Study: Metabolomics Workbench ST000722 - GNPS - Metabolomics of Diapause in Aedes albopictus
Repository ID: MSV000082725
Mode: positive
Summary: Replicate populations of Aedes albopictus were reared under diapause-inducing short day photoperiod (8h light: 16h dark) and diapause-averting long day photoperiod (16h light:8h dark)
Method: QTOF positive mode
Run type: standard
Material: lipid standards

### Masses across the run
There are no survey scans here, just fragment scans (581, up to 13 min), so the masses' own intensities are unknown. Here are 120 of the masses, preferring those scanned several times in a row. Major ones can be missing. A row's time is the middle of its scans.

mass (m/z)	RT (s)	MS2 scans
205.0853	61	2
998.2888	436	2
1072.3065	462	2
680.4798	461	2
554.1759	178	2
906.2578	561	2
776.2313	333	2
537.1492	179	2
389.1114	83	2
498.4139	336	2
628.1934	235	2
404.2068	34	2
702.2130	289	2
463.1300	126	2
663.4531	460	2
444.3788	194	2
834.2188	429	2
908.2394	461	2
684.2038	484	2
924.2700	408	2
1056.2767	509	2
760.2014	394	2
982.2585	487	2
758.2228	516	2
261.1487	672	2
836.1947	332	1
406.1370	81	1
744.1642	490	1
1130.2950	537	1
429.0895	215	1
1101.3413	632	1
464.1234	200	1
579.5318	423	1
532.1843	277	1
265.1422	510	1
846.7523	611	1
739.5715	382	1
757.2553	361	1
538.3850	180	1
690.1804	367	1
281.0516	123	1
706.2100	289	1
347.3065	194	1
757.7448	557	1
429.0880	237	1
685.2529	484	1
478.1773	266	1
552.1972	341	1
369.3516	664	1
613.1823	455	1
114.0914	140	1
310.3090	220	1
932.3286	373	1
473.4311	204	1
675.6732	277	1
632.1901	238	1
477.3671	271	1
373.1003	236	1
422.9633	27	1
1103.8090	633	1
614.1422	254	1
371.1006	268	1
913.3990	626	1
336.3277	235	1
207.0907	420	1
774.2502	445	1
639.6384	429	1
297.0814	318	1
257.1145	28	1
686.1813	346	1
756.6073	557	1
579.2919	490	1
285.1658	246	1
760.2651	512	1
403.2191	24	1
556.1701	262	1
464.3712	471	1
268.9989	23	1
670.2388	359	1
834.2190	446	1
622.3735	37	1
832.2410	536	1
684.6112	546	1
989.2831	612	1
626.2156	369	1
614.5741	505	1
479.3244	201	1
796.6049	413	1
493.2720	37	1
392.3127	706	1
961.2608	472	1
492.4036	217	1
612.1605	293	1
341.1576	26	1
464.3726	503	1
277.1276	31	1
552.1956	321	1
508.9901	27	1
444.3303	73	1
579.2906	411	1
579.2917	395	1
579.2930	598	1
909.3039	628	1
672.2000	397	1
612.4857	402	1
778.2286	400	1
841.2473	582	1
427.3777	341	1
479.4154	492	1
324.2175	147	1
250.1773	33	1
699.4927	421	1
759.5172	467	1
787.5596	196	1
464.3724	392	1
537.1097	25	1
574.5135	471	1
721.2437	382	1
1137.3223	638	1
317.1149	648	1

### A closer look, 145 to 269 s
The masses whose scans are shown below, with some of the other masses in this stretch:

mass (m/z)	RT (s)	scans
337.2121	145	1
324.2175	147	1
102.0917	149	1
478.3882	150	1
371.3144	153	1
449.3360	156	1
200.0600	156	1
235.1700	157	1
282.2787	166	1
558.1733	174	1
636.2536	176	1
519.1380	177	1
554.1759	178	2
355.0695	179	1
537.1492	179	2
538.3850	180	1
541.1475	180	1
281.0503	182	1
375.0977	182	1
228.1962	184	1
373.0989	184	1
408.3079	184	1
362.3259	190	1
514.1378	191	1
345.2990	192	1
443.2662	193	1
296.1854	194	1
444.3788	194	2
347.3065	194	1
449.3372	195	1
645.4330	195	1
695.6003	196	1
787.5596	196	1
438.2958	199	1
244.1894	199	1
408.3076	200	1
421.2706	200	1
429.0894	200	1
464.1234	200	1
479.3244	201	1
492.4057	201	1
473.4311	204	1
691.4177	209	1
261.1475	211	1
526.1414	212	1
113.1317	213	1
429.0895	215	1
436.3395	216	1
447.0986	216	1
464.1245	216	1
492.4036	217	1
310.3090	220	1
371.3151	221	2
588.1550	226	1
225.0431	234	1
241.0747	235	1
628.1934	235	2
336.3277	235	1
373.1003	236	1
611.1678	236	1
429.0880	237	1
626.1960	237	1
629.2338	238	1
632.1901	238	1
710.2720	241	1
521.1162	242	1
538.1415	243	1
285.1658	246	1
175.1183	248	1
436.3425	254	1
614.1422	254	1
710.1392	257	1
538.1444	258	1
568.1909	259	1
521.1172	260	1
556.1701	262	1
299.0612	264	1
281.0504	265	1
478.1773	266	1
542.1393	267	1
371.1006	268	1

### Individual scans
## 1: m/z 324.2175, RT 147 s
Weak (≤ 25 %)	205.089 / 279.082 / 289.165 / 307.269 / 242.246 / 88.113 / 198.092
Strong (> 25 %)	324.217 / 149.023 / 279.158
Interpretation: Tentative composition C18H30NO4+. A better scan would help confirm this. (p = 0.84).
Annotated peaks:
  m/z 88.113 C5H14N+
  m/z 149.023 C8H5O3+
  m/z 279.158 C16H23O4+ loss of C2H7N
  m/z 324.217 precursor

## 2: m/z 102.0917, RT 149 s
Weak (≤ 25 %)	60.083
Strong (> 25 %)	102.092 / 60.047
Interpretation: Tentative composition C5H12NO+.

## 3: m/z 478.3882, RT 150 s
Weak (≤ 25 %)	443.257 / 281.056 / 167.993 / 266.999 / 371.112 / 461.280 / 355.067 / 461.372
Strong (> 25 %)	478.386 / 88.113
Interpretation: Tentative composition C29H52NO4+. A better scan would help confirm this. (p = 0.77).
Annotated peaks:
  m/z 88.113 C5H14N+
  m/z 478.386 precursor

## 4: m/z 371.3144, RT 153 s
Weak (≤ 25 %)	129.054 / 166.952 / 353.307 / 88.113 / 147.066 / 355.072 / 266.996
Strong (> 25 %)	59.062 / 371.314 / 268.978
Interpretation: Composition C22H43O4+; not identified further. A better scan would help confirm this.

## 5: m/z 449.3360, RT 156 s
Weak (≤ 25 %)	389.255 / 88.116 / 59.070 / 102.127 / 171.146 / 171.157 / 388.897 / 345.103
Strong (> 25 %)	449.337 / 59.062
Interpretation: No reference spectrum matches. Tentative formulas, best first: C26H45N2O4+ 0.09. Fragments with one fitting formula: 102.127 C6H16N+, 59.062 C2H7N2+.

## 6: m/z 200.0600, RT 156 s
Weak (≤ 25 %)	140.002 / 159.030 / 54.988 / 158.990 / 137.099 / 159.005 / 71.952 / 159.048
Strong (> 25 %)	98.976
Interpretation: Probably not a sample metabolite as such: calcium adduct ion, CaC7H14NO3+. (p = 0.58)

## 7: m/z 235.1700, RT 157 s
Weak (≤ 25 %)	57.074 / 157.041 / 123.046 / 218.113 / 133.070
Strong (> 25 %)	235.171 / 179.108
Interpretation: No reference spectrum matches. Tentative formulas, best first: C15H23O2+ 0.27. Mass differences fit C4H8 to 179.108.

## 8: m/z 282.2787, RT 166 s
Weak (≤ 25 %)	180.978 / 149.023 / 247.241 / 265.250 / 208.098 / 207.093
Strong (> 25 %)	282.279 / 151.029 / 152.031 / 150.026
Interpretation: Tentative composition C18H36NO+.

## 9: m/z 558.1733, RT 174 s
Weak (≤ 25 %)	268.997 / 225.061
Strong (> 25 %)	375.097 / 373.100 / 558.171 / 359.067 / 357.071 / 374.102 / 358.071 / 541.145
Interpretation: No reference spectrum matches. Tentative formulas, best first: C27H32N3O6S2+ 0.20; C23H32N3O11S+ 0.15. Mass differences fit NH3 to 541.145.

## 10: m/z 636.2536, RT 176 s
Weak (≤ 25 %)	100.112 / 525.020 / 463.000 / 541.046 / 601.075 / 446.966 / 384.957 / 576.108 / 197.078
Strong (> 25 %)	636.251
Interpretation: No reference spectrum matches. Formula: undetermined. Fragments with one fitting formula: 100.112 C6H14N+.

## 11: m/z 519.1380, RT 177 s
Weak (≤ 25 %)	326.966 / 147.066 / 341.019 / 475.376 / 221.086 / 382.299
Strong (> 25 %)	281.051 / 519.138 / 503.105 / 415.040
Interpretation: Likely siloxane background ion. (p = 0.95)

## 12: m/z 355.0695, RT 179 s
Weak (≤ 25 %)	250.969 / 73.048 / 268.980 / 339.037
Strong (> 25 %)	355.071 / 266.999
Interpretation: Likely siloxane background ion. (p = 0.95)

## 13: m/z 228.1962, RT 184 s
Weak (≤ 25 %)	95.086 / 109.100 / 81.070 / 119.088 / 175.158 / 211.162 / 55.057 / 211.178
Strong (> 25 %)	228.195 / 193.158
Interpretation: [M+H]+ of C13H25NO2; a weak lead is 13-aminotridec-8-enoic acid, NCCCCC=CCCCCCCC(=O)O or something close to it. (p = 0.64). Likely class: Fatty Acyls. A better scan would help confirm this.
Annotated peaks:
  m/z 81.070 C6H9+ loss of C7H17NO2
  m/z 95.086 C7H11+ loss of C6H15NO2
  m/z 109.100 C8H13+ loss of C5H13NO2
  m/z 193.158 C13H21O+ loss of H2O + NH3
  m/z 228.195 precursor

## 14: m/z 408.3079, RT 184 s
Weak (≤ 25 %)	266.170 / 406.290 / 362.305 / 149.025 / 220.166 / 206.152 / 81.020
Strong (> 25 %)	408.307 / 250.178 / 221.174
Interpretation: Composition C24H42NO4+; not identified further. (p = 0.92). Likely class: Benzene and substituted derivatives. A better scan would help confirm this.
Annotated peaks:
  m/z 206.152 C13H20NO+
  m/z 221.174 C11H25O4+ loss of C13H17N
  m/z 250.178 C15H24NO2+ loss of C9H18O2
  m/z 362.305 C23H40NO2+ loss of CH2O2
  m/z 408.307 precursor

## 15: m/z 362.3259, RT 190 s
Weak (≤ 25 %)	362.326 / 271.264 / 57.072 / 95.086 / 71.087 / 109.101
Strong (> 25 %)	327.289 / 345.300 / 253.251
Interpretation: Probably MG 17:0, C20H40O4, as [M+NH4]+. (p = 0.83).
Annotated peaks:
  m/z 253.251 C17H33O+
  m/z 271.264 C17H35O2+ loss of C3H9NO2
  m/z 327.289 C20H39O3+ loss of H2O + NH3
  m/z 345.300 C20H41O4+ loss of NH3
  m/z 362.326 precursor

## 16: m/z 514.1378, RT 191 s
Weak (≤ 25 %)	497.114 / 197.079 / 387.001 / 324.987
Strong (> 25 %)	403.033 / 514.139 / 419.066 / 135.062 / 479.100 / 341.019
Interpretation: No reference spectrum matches. Formula: undetermined. Mass differences fit NH3 to 497.114, H2O + NH3 to 479.100.

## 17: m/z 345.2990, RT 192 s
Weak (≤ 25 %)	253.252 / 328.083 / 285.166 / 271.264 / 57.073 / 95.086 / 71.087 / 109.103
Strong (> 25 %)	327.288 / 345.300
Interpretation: Elutes with scan 15, and the two masses fit one molecule, C20H40O4, as [M+NH4]+ there and [M+H]+ here. So this ion is probably C20H41O4+.
Annotated peaks:
  m/z 95.086 C7H11+
  m/z 253.252 C17H33O+ loss of C3H8O3
  m/z 271.264 C17H35O2+ loss of C3H6O2
  m/z 327.288 C20H39O3+ loss of H2O
  m/z 345.300 precursor

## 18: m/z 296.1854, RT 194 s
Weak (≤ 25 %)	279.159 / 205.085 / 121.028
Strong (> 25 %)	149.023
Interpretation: [M+NH4]+ of C16H22O4; probably Dibutyl phthalate, CCCCOC(=O)c1ccccc1C(=O)OCCCC or a near isomer. (p = 0.90). Likely class: Benzene and substituted derivatives.
Possible structures for C16H22O4 [M+NH4]+ (probability):
  Dibutyl phthalate, CCCCOC(=O)c1ccccc1C(=O)OCCCC, p=0.45
  Diisobutyl phthalate, CC(C)COC(=O)c1ccccc1C(=O)OCC(C)C, p=0.03
  something else, p=0.52
Annotated peaks:
  m/z 149.023 C8H5O3+
  m/z 279.159 C16H23O4+ loss of NH3

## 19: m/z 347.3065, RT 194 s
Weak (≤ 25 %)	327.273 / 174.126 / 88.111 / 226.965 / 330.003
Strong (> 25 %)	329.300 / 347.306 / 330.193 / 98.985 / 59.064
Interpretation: Tentative composition C20H41O4+. What was isolated is the M+2 isotope of that ion.

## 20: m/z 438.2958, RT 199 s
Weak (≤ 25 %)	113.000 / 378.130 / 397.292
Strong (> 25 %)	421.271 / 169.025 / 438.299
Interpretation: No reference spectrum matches. Tentative formulas, best first: C21H45NO6P+ 0.15. Mass differences fit NH3 to 421.271.

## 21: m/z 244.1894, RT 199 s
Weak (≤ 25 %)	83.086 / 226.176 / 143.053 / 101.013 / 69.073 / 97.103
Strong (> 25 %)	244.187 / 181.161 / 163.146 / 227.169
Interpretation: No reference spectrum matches. Formula: undetermined. Fragments with one fitting formula: 83.086 C6H11+.

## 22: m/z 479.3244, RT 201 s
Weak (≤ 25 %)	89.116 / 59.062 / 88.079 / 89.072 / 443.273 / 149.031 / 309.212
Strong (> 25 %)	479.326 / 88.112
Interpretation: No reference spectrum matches. Formula: undetermined. Fragments with one fitting formula: 88.112 C5H14N+, 59.062 C2H7N2+.

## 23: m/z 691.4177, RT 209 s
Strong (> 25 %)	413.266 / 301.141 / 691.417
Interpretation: Tentative composition C40H60NaO8+. A better scan would help confirm this. (p = 0.79)

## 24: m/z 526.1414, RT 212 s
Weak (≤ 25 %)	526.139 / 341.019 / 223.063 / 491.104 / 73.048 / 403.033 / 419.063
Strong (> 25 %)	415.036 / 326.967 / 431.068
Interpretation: Likely siloxane background ion. (p = 0.95)

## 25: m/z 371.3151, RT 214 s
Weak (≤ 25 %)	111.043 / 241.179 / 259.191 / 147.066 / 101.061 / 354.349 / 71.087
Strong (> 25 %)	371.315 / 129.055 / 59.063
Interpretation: Likely formula C22H42O4 ([M+H]+, ion C22H43O4+). (p = 0.96). Likely class: Fatty Acyls.
Annotated peaks:
  m/z 101.061 C5H9O2+
  m/z 111.043 C6H7O2+
  m/z 129.055 C6H9O3+
  m/z 147.066 C6H11O4+
  m/z 241.179 C14H25O3+ loss of C8H18O
  m/z 259.191 C14H27O4+ loss of C8H16
  m/z 371.315 precursor

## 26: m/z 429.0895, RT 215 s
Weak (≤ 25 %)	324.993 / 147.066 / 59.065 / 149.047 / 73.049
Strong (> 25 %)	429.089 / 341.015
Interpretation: Likely siloxane background ion. (p = 0.95)

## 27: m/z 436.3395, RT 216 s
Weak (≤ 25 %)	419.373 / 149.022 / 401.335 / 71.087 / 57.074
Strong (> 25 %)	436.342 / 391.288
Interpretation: Likely formula C26H42O4 ([M+NH4]+, ion C26H46NO4+). (p = 0.88). Likely class: Benzene and substituted derivatives.
Annotated peaks:
  m/z 71.087 C5H11+
  m/z 149.022 C8H5O3+
  m/z 391.288 C24H39O4+ loss of C2H7N
  m/z 436.342 precursor

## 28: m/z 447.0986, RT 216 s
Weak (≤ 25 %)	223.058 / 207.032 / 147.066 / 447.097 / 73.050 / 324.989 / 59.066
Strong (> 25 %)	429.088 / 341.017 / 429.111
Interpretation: Likely siloxane background ion. (p = 0.95)

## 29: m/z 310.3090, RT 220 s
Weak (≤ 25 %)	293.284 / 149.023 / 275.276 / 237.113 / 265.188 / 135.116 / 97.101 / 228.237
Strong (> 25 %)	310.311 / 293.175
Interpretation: Tentative composition C20H40NO+. A better scan would help confirm this.

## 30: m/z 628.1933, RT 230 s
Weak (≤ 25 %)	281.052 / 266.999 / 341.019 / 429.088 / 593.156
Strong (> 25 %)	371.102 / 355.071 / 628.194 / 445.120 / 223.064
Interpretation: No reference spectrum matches. Formula: undetermined.

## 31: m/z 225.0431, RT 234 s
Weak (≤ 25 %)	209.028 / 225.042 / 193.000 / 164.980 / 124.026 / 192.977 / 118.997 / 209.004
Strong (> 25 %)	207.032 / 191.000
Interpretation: Likely siloxane background ion. (p = 0.95)

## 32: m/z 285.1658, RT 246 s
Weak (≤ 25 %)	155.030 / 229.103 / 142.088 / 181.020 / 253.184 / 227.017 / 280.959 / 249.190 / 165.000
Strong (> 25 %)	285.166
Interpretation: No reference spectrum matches. Formula: undetermined. Mass differences fit HCl to 249.190, C4H8 to 229.103.

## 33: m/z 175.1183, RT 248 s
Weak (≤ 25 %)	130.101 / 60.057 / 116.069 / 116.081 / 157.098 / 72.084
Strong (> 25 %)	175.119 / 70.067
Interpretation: Composition C6H15N4O2+; not identified further. A better scan would help confirm this.

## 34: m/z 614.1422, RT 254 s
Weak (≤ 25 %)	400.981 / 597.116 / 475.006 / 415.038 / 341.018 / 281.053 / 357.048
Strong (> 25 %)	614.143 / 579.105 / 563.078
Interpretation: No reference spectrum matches. Formula: undetermined. Mass differences fit NH3 to 597.116, H2O + NH3 to 579.105.

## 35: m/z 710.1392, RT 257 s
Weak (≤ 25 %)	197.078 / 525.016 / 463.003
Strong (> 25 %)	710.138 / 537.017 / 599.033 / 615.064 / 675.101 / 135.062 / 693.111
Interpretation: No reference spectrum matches. Formula: undetermined. Mass differences fit NH3 to 693.111, H2O + NH3 to 675.101.

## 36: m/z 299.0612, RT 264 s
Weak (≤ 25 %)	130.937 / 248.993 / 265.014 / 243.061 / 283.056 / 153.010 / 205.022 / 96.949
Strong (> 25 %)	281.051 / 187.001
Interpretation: Likely siloxane background ion. (p = 0.95)

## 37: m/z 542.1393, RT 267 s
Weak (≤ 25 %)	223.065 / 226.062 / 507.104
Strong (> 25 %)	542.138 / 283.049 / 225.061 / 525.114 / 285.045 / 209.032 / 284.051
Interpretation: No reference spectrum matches. Tentative formulas, best first: C25H24N3O11+ 0.23; C29H24N3O6S+ 0.10. Mass differences fit NH3 to 525.114, H2O + NH3 to 507.104.

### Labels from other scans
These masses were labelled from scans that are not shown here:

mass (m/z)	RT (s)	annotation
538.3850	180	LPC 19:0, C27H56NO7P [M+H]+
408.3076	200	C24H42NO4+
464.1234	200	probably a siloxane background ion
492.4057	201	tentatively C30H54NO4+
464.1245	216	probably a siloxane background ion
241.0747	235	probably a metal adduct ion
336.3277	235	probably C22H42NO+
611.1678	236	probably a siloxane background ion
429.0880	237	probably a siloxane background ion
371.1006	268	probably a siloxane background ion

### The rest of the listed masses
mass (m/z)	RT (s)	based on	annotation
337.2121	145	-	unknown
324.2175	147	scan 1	tentatively C18H30NO4+
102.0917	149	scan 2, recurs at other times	tentatively C5H12NO+ (perhaps background, or a peak's tail)
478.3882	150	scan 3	tentatively C29H52NO4+
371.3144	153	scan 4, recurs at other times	probably C22H43O4+ (perhaps background, or a peak's tail)
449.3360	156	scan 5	unknown
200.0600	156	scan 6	probably a calcium adduct ion
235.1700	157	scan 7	unknown
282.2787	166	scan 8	tentatively C18H36NO+
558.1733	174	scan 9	unknown
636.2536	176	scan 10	unknown
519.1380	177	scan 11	probably a siloxane background ion
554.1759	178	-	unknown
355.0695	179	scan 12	probably a siloxane background ion
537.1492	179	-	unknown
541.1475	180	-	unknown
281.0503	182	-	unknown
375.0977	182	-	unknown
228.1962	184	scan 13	tentatively 13-aminotridec-8-enoic acid or an isomer, C13H25NO2 [M+H]+
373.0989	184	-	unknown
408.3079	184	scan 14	probably C24H42NO4+
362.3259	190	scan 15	likely MG 17:0, C20H40O4 [M+NH4]+
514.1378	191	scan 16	unknown
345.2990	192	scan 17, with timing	probably [M+H]+ of the molecule that gives 362.3259 (likely MG 17:0)
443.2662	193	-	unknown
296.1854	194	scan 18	likely Dibutyl phthalate or an isomer, C16H22O4 [M+NH4]+, usually a lab contaminant
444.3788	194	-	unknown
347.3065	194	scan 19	perhaps an isotope peak of C20H41O4+
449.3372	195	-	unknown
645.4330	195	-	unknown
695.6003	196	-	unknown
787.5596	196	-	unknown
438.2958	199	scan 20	unknown
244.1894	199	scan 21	unknown
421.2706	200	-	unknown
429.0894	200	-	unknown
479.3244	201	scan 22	unknown
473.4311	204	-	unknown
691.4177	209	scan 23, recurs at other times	tentatively C40H60NaO8+ (perhaps background, or a peak's tail)
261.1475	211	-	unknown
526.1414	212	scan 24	probably a siloxane background ion
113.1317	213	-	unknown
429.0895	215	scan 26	probably a siloxane background ion
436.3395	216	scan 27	probably C26H42O4 [M+NH4]+
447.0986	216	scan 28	probably a siloxane background ion
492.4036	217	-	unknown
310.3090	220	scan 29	tentatively C20H40NO+
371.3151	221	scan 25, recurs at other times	probably C22H42O4 [M+H]+ (perhaps background, or a peak's tail)
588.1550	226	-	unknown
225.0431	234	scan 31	probably a siloxane background ion
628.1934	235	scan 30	unknown
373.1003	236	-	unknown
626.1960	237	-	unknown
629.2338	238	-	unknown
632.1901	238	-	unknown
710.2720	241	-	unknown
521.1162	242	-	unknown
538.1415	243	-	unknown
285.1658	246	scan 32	unknown
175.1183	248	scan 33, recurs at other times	probably C6H15N4O2+ (perhaps background, or a peak's tail)
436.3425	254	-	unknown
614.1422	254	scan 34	unknown
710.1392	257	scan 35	unknown
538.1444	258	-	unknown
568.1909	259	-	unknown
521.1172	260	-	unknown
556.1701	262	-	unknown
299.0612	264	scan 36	probably a siloxane background ion
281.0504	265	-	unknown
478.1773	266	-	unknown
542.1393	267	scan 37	unknown

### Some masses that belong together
- At 190 s, 2 masses probably come from one molecule, likely MG 17:0 (C20H40O4): 362.3259 [M+NH4]+ and 345.2990 [M+H]+.